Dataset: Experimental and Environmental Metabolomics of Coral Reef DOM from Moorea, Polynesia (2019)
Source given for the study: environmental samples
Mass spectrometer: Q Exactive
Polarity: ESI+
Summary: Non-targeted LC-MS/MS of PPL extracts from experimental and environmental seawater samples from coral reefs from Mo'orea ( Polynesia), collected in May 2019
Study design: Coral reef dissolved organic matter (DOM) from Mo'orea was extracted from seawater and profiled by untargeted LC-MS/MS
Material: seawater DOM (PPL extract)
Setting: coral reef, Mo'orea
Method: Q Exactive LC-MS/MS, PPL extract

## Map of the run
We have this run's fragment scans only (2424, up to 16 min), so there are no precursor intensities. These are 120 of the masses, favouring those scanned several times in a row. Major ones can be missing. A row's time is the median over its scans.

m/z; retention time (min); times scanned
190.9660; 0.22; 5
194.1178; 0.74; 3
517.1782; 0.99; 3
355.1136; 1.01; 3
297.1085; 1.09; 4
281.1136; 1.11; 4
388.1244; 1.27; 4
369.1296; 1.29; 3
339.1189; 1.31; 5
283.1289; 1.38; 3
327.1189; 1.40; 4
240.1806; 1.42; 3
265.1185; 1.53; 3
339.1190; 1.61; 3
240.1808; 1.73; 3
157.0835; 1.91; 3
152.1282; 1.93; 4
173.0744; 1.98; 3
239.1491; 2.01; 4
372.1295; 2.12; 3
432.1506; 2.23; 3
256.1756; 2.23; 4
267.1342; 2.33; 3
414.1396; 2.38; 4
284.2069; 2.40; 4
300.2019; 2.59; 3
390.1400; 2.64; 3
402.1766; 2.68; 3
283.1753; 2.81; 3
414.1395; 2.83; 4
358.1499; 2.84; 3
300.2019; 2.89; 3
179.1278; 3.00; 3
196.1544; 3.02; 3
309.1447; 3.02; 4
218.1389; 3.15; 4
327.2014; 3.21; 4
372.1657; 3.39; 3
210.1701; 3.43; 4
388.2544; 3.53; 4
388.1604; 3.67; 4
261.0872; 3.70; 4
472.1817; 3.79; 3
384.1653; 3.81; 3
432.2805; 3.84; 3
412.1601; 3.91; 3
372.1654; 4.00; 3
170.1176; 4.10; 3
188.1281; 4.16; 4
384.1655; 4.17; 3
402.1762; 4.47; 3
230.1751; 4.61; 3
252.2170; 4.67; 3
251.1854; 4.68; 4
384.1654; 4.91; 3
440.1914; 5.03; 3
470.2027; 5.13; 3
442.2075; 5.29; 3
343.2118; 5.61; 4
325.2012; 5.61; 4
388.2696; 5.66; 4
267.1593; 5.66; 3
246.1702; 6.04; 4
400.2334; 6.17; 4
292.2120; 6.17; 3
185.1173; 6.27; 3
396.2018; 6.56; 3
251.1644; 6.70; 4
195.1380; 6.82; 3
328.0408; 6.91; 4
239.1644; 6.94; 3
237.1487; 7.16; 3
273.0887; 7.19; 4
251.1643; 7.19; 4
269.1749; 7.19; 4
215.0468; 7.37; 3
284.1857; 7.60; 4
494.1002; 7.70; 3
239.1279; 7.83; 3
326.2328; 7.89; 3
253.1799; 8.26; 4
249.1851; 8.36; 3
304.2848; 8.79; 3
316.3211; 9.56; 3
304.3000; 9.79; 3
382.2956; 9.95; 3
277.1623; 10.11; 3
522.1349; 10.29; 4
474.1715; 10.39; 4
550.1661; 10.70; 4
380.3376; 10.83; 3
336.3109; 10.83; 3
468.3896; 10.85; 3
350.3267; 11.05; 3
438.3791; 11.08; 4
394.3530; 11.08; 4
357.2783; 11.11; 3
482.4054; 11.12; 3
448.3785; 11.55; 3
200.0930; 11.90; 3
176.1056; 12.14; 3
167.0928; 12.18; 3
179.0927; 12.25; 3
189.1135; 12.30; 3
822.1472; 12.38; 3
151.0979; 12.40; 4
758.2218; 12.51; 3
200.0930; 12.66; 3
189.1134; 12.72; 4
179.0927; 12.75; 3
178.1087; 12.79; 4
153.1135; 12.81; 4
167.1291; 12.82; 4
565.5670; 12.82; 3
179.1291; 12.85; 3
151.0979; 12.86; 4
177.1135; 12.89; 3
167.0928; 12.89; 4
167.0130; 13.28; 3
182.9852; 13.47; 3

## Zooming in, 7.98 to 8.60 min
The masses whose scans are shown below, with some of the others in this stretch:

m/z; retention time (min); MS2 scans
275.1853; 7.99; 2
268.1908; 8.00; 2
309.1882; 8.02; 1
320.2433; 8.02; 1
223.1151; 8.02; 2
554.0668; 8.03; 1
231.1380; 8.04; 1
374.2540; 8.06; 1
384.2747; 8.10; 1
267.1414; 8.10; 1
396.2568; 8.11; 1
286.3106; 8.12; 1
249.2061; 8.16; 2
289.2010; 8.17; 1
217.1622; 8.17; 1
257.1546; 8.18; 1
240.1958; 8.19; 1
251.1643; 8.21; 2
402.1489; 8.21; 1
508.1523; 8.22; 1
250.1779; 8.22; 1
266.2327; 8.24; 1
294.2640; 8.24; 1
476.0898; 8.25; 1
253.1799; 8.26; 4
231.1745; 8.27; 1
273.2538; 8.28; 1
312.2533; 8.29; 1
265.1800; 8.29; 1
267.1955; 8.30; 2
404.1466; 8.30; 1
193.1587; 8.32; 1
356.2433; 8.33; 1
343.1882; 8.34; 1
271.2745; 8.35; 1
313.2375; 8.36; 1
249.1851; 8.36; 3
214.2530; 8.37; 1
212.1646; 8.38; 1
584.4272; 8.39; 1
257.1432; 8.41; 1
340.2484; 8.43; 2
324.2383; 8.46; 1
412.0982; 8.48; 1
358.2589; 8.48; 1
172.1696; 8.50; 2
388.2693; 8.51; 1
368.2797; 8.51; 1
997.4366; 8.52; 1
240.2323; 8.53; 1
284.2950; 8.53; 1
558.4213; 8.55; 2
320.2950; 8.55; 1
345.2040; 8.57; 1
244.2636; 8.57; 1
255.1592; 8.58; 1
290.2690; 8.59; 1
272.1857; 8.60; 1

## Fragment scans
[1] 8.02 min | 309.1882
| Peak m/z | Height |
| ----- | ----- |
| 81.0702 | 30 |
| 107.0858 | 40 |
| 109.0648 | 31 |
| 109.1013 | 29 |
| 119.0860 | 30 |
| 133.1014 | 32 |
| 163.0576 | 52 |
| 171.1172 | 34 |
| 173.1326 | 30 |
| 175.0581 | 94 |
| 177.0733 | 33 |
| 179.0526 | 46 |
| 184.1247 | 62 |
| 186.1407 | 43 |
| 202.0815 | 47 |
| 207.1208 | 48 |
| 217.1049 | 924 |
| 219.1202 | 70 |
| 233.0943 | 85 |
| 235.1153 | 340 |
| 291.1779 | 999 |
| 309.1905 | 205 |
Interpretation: Best formula C18H28O2S as [M+H]+; not identified further.
Assigned peaks: m/z 309.1905 C18H29O2S+ precursor; m/z 291.1779 C18H27OS+; m/z 235.1153 C14H19OS+; m/z 219.1202 C14H19S+; m/z 207.1208 C13H19S+; m/z 179.0526 C10H11OS+; m/z 163.0576 C10H11S+; m/z 107.0858 C8H11+

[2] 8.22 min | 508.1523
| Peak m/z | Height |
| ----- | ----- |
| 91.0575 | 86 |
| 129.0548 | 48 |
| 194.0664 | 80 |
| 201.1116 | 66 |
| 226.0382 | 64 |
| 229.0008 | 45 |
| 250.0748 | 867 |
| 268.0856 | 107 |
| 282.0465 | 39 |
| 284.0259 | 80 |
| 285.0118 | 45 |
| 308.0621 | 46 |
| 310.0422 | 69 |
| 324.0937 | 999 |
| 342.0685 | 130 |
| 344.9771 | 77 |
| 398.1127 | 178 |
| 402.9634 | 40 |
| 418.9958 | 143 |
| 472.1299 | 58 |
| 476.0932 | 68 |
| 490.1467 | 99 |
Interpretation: Candidate ion formulas, none certain: C24H25F3N3O4S+, score 0.50.

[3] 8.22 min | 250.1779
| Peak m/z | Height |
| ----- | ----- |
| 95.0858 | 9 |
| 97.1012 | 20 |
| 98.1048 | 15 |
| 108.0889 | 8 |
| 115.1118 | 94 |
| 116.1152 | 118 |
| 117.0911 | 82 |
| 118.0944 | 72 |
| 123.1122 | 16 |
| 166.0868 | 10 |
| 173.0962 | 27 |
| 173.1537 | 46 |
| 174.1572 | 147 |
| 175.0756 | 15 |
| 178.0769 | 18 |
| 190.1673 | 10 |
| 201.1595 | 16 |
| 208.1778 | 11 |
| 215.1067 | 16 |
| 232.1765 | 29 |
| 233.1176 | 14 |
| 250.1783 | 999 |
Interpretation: Composition C13H25NNaO2+; not identified further. This ion alone may not settle the call.

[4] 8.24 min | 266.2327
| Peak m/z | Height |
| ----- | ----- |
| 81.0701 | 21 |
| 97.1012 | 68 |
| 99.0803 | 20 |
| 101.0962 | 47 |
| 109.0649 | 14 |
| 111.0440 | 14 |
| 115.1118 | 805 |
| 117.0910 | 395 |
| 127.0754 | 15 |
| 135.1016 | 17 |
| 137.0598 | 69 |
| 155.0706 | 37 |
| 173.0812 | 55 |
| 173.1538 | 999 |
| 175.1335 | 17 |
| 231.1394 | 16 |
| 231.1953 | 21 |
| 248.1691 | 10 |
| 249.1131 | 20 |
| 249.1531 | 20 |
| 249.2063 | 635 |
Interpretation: [M+NH4]+ of C13H28O4, probably Tri(propylene glycol) butyl ether, CCCCOCC(C)OCC(C)OCC(C)O. (p = 0.71).
Assigned peaks: m/z 249.2063 C13H29O4+; m/z 173.1538 C10H21O2+ from *C(C)COC(C)COCCCC; m/z 117.0910 C6H13O2+ from *CC(C)OCC(C)O; m/z 115.1118 C7H15O+ from *C(C)COCCCC; m/z 101.0962 C6H13O+; m/z 97.1012 C7H13+
Possible structures for C13H28O4 [M+NH4]+ (probability): 0.71 Tri(propylene glycol) butyl ether, CCCCOCC(C)OCC(C)OCC(C)O; 0.08 3-[3-(3-butoxypropoxy)propoxy]propan-1-ol, CCCCOCCCOCCCOCCCO; 0.21 other

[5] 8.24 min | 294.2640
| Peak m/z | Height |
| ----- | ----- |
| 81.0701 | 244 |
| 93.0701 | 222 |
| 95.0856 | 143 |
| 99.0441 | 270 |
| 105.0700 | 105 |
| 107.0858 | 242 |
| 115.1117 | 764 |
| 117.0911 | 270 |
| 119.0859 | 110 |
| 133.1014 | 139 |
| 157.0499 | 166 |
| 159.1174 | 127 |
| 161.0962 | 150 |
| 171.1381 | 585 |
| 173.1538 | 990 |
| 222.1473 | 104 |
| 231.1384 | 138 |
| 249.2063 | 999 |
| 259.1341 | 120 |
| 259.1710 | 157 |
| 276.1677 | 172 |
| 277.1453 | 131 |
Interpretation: Likely formula C15H32O4 ([M+NH4]+, ion C15H36NO4+). (p = 0.87).
Assigned peaks: m/z 249.2063 C13H29O4+; m/z 133.1014 C10H13+; m/z 119.0859 C9H11+; m/z 117.0911 C6H13O2+; m/z 115.1117 C7H15O+; m/z 107.0858 C8H11+; m/z 105.0700 C8H9+; m/z 99.0441 C5H7O2+; m/z 95.0856 C7H11+; m/z 93.0701 C7H9+; m/z 81.0701 C6H9+

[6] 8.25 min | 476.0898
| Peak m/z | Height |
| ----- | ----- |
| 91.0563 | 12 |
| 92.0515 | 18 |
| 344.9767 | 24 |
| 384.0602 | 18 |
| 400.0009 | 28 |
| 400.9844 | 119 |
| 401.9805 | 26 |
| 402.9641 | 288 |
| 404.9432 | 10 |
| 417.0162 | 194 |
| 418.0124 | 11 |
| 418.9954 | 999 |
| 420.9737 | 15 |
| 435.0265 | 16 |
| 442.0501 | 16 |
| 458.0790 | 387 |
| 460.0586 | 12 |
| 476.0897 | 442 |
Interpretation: Losses from the precursor: H2O to 458.0790, C3H9N to 417.0162.

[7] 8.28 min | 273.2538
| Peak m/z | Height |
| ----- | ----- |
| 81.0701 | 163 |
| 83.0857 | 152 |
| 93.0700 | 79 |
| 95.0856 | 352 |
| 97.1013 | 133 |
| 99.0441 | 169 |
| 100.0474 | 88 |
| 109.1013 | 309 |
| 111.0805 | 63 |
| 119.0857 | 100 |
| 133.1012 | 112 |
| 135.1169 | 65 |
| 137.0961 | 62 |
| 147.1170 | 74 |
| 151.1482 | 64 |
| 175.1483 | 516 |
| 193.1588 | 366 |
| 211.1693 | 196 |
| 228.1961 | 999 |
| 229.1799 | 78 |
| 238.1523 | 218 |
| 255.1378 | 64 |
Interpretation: Losses from the precursor: C2H7N to 228.1961. Small ions: 151.1482 C11H19+, 109.1013 C8H13+, 97.1013 C7H13+, 95.0856 C7H11+, 83.0857 C6H11+, 81.0701 C6H9+. Candidate ion formulas, none certain: C15H33N2O2+, score 0.12.

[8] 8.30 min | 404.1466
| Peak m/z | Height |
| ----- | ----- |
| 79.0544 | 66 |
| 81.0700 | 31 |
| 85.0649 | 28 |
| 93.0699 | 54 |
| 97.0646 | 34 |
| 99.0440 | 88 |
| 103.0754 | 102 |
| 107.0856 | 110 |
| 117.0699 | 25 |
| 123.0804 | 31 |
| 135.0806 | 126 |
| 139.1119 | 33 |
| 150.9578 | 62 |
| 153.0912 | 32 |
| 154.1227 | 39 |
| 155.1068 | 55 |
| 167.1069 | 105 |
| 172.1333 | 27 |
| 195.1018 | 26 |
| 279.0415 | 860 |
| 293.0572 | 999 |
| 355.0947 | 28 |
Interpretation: Small ions: 167.1069 C10H15O2+, 155.1068 C9H15O2+, 135.0806 C9H11O+, 107.0856 C8H11+, 103.0754 C5H11O2+, 99.0440 C5H7O2+, 93.0699 C7H9+, 79.0544 C6H7+. Candidate ion formulas, none certain: C14H27N3NaO7S+, score 0.16.

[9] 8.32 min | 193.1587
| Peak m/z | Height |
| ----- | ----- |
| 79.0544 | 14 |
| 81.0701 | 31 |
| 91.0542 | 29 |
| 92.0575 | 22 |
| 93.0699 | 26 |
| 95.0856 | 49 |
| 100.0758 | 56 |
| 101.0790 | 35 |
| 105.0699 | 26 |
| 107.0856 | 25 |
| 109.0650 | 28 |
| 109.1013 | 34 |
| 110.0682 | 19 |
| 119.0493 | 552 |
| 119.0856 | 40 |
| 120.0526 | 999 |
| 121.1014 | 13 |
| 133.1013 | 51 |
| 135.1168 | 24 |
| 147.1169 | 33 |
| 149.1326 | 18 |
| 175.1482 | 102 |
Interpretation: Composition C13H21O+; not identified further. May be an in-source fragment. Some main peaks are unassigned, so the spectrum may be mixed.

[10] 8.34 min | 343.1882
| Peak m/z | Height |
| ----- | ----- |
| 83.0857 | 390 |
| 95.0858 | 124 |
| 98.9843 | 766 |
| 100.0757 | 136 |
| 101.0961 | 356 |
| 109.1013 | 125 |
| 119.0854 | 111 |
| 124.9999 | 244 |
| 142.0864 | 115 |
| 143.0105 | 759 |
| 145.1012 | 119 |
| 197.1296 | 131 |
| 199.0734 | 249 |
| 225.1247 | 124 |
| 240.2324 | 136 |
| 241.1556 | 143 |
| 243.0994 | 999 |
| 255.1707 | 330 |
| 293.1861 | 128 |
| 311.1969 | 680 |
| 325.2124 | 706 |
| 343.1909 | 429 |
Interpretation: [M+H]+ of C14H31O7P; a weak lead is bis(2-butoxyethyl) 2-hydroxyethyl phosphate, CCCCOCCOP(=O)(OCCO)OCCOCCCC or something close to it. (p = 0.51).
Assigned peaks: m/z 343.1909 C14H32O7P+ precursor; m/z 243.0994 C8H20O6P+; m/z 241.1556 C10H26O4P+; m/z 225.1247 C9H22O4P+; m/z 199.0734 C6H16O5P+; m/z 197.1296 C8H22O3P+; m/z 145.1012 C11H13+; m/z 143.0105 C2H8O5P+; m/z 124.9999 C2H6O4P+; m/z 119.0854 C9H11+; m/z 109.1013 C8H13+; m/z 101.0961 C6H13O+; m/z 98.9843 H4O4P+; m/z 95.0858 C7H11+; m/z 83.0857 C6H11+
Possible structures for C14H31O7P [M+H]+ (probability): 0.23 bis(2-butoxyethyl) 2-hydroxyethyl phosphate, CCCCOCCOP(=O)(OCCO)OCCOCCCC; 0.77 other

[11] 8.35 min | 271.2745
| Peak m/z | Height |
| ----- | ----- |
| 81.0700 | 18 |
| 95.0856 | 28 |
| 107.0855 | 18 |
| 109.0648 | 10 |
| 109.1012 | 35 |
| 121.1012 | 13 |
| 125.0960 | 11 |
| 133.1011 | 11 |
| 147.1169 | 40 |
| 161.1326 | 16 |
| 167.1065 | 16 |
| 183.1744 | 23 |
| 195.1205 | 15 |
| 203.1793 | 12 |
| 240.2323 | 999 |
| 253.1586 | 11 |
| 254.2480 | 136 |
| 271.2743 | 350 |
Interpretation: [M+H]+ of C16H34N2O; a weak lead is N-[3-(methylamino)propyl]dodecanamide, CCCCCCCCCCCC(=O)NCCCNC or something close to it. (p = 0.67).
Assigned peaks: m/z 271.2743 C16H35N2O+ precursor; m/z 254.2480 C16H32NO+; m/z 240.2323 C15H30NO+; m/z 147.1169 C11H15+

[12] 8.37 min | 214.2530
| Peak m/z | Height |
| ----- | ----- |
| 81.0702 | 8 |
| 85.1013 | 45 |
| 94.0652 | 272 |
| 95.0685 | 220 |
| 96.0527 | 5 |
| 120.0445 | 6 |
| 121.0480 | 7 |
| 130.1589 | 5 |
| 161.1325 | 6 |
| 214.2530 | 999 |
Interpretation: Composition C14H32N+; not identified further.

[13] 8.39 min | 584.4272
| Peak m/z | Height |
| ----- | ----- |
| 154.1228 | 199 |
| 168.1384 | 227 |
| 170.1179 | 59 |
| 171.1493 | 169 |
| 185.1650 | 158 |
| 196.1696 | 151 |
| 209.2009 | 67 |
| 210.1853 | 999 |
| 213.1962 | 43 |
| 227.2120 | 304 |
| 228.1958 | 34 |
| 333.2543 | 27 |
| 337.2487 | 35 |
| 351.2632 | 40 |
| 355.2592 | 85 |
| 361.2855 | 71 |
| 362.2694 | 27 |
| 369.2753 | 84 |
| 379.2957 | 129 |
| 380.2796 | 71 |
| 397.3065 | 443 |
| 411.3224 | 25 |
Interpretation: Best ion formula, uncertain: C31H58N3O7+. This ion alone may not settle the call. (p = 0.60).
Assigned peaks: m/z 397.3065 C22H41N2O4+; m/z 380.2796 C22H38NO4+; m/z 379.2957 C22H39N2O3+; m/z 369.2753 C20H37N2O4+; m/z 361.2855 C22H37N2O2+; m/z 355.2592 C19H35N2O4+; m/z 227.2120 C13H27N2O+; m/z 213.1962 C12H25N2O+; m/z 210.1853 C13H24NO+; m/z 209.2009 C13H25N2+; m/z 196.1696 C12H22NO+; m/z 185.1650 C10H21N2O+; m/z 171.1493 C9H19N2O+; m/z 170.1179 C9H16NO2+; m/z 168.1384 C10H18NO+; m/z 154.1228 C9H16NO+

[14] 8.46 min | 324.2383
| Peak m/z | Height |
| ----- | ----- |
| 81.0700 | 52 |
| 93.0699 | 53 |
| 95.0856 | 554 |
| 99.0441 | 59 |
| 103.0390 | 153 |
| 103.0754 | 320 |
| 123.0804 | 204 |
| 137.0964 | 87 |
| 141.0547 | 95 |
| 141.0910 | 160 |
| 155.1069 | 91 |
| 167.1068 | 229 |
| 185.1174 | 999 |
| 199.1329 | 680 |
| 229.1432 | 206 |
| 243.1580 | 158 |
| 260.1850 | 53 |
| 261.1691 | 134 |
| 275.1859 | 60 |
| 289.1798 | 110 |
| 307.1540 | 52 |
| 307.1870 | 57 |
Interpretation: Likely formula C15H30O6 ([M+NH4]+, ion C15H34NO6+). (p = 0.90).
Assigned peaks: m/z 275.1859 C14H27O5+; m/z 261.1691 C13H25O5+; m/z 260.1850 C13H26NO4+; m/z 229.1432 C12H21O4+; m/z 167.1068 C10H15O2+; m/z 155.1069 C9H15O2+; m/z 141.0910 C8H13O2+; m/z 141.0547 C7H9O3+; m/z 137.0964 C9H13O+; m/z 123.0804 C8H11O+; m/z 103.0754 C5H11O2+; m/z 103.0390 C4H7O3+; m/z 99.0441 C5H7O2+; m/z 95.0856 C7H11+; m/z 93.0699 C7H9+; m/z 81.0700 C6H9+

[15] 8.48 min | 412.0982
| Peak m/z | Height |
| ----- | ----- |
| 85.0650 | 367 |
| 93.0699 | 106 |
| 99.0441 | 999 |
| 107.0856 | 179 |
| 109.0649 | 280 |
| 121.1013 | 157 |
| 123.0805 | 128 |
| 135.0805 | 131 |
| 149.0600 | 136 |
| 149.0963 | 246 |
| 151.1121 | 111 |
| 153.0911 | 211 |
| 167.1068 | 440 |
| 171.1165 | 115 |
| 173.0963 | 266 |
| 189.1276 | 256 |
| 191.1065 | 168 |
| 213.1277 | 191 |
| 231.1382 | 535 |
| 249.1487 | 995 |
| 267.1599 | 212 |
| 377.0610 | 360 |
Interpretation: Losses from the precursor: H2O + NH3 to 377.0610. Small ions: 171.1165 C13H15+, 167.1068 C10H15O2+, 153.0911 C9H13O2+, 151.1121 C10H15O+, 149.0963 C10H13O+, 135.0805 C9H11O+, 123.0805 C8H11O+, 121.1013 C9H13+, 109.0649 C7H9O+, 107.0856 C8H11+, 99.0441 C5H7O2+, 93.0699 C7H9+, 85.0650 C5H9O+. Candidate ion formulas, none certain: C19H23ClNO5S+, score 0.15.

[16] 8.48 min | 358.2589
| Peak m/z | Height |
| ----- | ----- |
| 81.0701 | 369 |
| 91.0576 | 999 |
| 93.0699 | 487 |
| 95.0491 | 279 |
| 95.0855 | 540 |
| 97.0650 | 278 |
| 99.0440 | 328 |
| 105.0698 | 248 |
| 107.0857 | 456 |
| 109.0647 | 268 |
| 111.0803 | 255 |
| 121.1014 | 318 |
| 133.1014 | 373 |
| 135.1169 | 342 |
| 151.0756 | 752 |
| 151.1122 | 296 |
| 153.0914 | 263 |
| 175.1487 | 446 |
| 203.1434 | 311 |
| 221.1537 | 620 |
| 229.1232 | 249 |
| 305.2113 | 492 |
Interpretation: Best ion formula, uncertain: C19H36NO5+. (p = 0.81).
Assigned peaks: m/z 305.2113 C19H29O3+; m/z 175.1487 C13H19+; m/z 153.0914 C9H13O2+; m/z 151.1122 C10H15O+; m/z 151.0756 C9H11O2+; m/z 135.1169 C10H15+; m/z 133.1014 C10H13+; m/z 121.1014 C9H13+; m/z 111.0803 C7H11O+; m/z 109.0647 C7H9O+; m/z 107.0857 C8H11+; m/z 105.0698 C8H9+; m/z 99.0440 C5H7O2+; m/z 97.0650 C6H9O+; m/z 95.0855 C7H11+; m/z 95.0491 C6H7O+; m/z 93.0699 C7H9+; m/z 81.0701 C6H9+

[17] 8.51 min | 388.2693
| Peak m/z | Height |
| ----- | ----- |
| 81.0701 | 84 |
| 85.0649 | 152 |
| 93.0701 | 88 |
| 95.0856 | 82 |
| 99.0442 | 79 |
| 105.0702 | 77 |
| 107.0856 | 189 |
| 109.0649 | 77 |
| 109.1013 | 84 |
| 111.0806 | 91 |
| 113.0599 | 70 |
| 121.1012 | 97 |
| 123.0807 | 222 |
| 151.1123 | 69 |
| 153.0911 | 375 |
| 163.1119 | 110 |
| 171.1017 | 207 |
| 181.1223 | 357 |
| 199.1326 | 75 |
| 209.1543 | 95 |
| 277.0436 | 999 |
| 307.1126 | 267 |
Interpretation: Likely formula C20H34O6 ([M+NH4]+, ion C20H38NO6+). This scan alone may not settle the call. (p = 0.84).
Assigned peaks: m/z 209.1543 C13H21O2+; m/z 199.1326 C11H19O3+; m/z 181.1223 C11H17O2+; m/z 171.1017 C9H15O3+; m/z 163.1119 C11H15O+; m/z 153.0911 C9H13O2+; m/z 151.1123 C10H15O+; m/z 123.0807 C8H11O+; m/z 121.1012 C9H13+; m/z 113.0599 C6H9O2+; m/z 111.0806 C7H11O+; m/z 109.1013 C8H13+; m/z 109.0649 C7H9O+; m/z 107.0856 C8H11+; m/z 105.0702 C8H9+; m/z 99.0442 C5H7O2+; m/z 95.0856 C7H11+; m/z 93.0701 C7H9+; m/z 85.0649 C5H9O+; m/z 81.0701 C6H9+

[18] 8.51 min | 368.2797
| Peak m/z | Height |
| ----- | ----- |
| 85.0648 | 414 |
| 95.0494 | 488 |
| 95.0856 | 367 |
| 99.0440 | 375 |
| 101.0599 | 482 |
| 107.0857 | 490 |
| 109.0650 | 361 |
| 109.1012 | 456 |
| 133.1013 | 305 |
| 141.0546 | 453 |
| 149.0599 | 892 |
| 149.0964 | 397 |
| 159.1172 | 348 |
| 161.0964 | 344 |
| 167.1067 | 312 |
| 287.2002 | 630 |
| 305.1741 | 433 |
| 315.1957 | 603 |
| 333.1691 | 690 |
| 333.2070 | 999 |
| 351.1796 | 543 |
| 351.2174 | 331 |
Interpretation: Likely formula C21H34O4 ([M+NH4]+, ion C21H38NO4+). (p = 0.79).
Assigned peaks: m/z 287.2002 C19H27O2+; m/z 167.1067 C10H15O2+; m/z 161.0964 C11H13O+; m/z 159.1172 C12H15+; m/z 149.0964 C10H13O+; m/z 149.0599 C9H9O2+; m/z 141.0546 C7H9O3+; m/z 133.1013 C10H13+; m/z 109.1012 C8H13+; m/z 109.0650 C7H9O+; m/z 107.0857 C8H11+; m/z 101.0599 C5H9O2+; m/z 99.0440 C5H7O2+; m/z 95.0856 C7H11+; m/z 95.0494 C6H7O+; m/z 85.0648 C5H9O+

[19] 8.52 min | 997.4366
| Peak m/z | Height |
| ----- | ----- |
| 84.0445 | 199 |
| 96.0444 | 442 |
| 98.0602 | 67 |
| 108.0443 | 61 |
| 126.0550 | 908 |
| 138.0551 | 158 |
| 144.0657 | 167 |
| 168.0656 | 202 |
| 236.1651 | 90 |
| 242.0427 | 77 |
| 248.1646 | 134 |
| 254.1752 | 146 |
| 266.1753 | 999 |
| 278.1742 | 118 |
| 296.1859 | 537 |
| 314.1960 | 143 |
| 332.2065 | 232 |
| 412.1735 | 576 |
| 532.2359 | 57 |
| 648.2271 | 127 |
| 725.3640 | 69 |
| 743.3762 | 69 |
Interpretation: Small ions: 168.0656 C8H10NO3+, 144.0657 C6H10NO3+, 138.0551 C7H8NO2+, 126.0550 C6H8NO2+, 108.0443 C6H6NO+, 98.0602 C5H8NO+, 96.0444 C5H6NO+, 84.0445 C4H6NO+.

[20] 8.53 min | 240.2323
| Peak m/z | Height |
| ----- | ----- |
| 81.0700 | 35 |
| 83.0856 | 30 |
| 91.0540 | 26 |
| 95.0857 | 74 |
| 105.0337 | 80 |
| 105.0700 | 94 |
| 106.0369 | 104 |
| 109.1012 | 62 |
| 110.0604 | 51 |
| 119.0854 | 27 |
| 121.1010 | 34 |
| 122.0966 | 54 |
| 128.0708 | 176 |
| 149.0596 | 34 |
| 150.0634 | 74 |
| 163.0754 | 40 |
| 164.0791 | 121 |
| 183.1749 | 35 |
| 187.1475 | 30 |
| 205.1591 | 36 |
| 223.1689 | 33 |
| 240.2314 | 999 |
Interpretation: Best ion formula, uncertain: C15H30NO+. This scan alone may not settle the call.

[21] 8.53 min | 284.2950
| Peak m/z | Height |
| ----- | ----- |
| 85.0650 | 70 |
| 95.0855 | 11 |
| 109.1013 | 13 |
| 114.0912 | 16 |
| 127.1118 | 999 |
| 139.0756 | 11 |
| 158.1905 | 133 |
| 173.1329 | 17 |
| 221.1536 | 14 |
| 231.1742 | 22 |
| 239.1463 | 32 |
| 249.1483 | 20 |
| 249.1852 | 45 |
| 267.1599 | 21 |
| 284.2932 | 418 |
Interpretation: Composition C18H38NO+; not identified further. (p = 0.99).
Assigned peaks: m/z 284.2932 C18H38NO+ precursor; m/z 158.1905 C10H24N+; m/z 127.1118 C8H15O+; m/z 85.0650 C5H9O+

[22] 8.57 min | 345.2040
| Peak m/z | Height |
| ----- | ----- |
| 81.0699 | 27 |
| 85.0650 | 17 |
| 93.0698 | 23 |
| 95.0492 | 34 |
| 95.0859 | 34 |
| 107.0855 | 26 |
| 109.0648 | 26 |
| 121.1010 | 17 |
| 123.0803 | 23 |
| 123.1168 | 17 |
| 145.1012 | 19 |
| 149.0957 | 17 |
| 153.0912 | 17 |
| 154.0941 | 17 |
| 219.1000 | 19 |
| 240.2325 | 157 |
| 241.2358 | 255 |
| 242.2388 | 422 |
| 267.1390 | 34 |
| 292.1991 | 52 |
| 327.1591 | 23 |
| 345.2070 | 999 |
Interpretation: Small ions: 123.0803 C8H11O+, 109.0648 C7H9O+, 107.0855 C8H11+, 95.0859 C7H11+, 95.0492 C6H7O+, 93.0698 C7H9+, 81.0699 C6H9+.

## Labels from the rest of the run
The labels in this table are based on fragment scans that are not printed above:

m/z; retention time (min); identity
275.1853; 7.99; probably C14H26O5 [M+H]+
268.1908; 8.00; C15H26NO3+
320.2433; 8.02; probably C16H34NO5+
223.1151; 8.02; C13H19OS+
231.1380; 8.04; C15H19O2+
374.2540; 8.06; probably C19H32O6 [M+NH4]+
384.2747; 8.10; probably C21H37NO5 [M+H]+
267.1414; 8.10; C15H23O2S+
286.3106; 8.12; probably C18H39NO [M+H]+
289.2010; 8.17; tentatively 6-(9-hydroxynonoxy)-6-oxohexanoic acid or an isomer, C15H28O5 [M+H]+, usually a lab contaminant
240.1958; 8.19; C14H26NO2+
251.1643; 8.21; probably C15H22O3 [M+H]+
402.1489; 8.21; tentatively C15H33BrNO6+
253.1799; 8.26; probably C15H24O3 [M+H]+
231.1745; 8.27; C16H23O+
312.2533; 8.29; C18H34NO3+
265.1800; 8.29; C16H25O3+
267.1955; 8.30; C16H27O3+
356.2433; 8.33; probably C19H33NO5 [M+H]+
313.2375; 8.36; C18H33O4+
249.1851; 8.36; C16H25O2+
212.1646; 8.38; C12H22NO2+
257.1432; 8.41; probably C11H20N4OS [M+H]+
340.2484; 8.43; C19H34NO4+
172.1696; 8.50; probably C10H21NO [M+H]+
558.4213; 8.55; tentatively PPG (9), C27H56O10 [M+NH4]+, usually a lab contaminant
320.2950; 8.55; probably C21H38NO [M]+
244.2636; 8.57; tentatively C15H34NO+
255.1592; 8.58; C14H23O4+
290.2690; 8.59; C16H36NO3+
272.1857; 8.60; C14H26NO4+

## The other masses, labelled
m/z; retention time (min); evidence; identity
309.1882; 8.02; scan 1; probably C18H28O2S [M+H]+
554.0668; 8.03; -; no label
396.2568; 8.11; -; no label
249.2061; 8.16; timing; probably [M+H]+ of the molecule that gives 266.2327 (likely Tri(propylene glycol) butyl ether), usually a lab contaminant
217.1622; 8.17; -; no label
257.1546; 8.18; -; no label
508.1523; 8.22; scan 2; no label
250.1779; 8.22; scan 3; probably C13H25NNaO2+
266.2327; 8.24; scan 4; likely Tri(propylene glycol) butyl ether, C13H28O4 [M+NH4]+, usually a lab contaminant
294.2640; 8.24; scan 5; probably C15H32O4 [M+NH4]+
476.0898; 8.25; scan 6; no label
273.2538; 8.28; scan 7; no label
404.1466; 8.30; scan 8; no label
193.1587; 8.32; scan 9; probably C13H21O+ (the spectrum may be mixed)
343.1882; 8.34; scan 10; tentatively bis(2-butoxyethyl) 2-hydroxyethyl phosphate or an isomer, C14H31O7P [M+H]+, usually a lab contaminant
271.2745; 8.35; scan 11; tentatively N-[3-(methylamino)propyl]dodecanamide or an isomer, C16H34N2O [M+H]+, usually a lab contaminant
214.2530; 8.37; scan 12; probably C14H32N+
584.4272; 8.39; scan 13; tentatively C31H58N3O7+
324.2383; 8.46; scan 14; probably C15H30O6 [M+NH4]+
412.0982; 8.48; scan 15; no label
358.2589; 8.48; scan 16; tentatively C19H36NO5+
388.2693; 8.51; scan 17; probably C20H34O6 [M+NH4]+
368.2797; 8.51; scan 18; probably C21H34O4 [M+NH4]+
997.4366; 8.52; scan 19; no label
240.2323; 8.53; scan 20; tentatively C15H30NO+
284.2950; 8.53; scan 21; C18H38NO+
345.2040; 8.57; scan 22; no label

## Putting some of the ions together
- At 8.24 min, 2 masses probably come from one molecule, likely Tri(propylene glycol) butyl ether (C13H28O4), usually a lab contaminant: 266.2327 [M+NH4]+ and 249.2061 [M+H]+.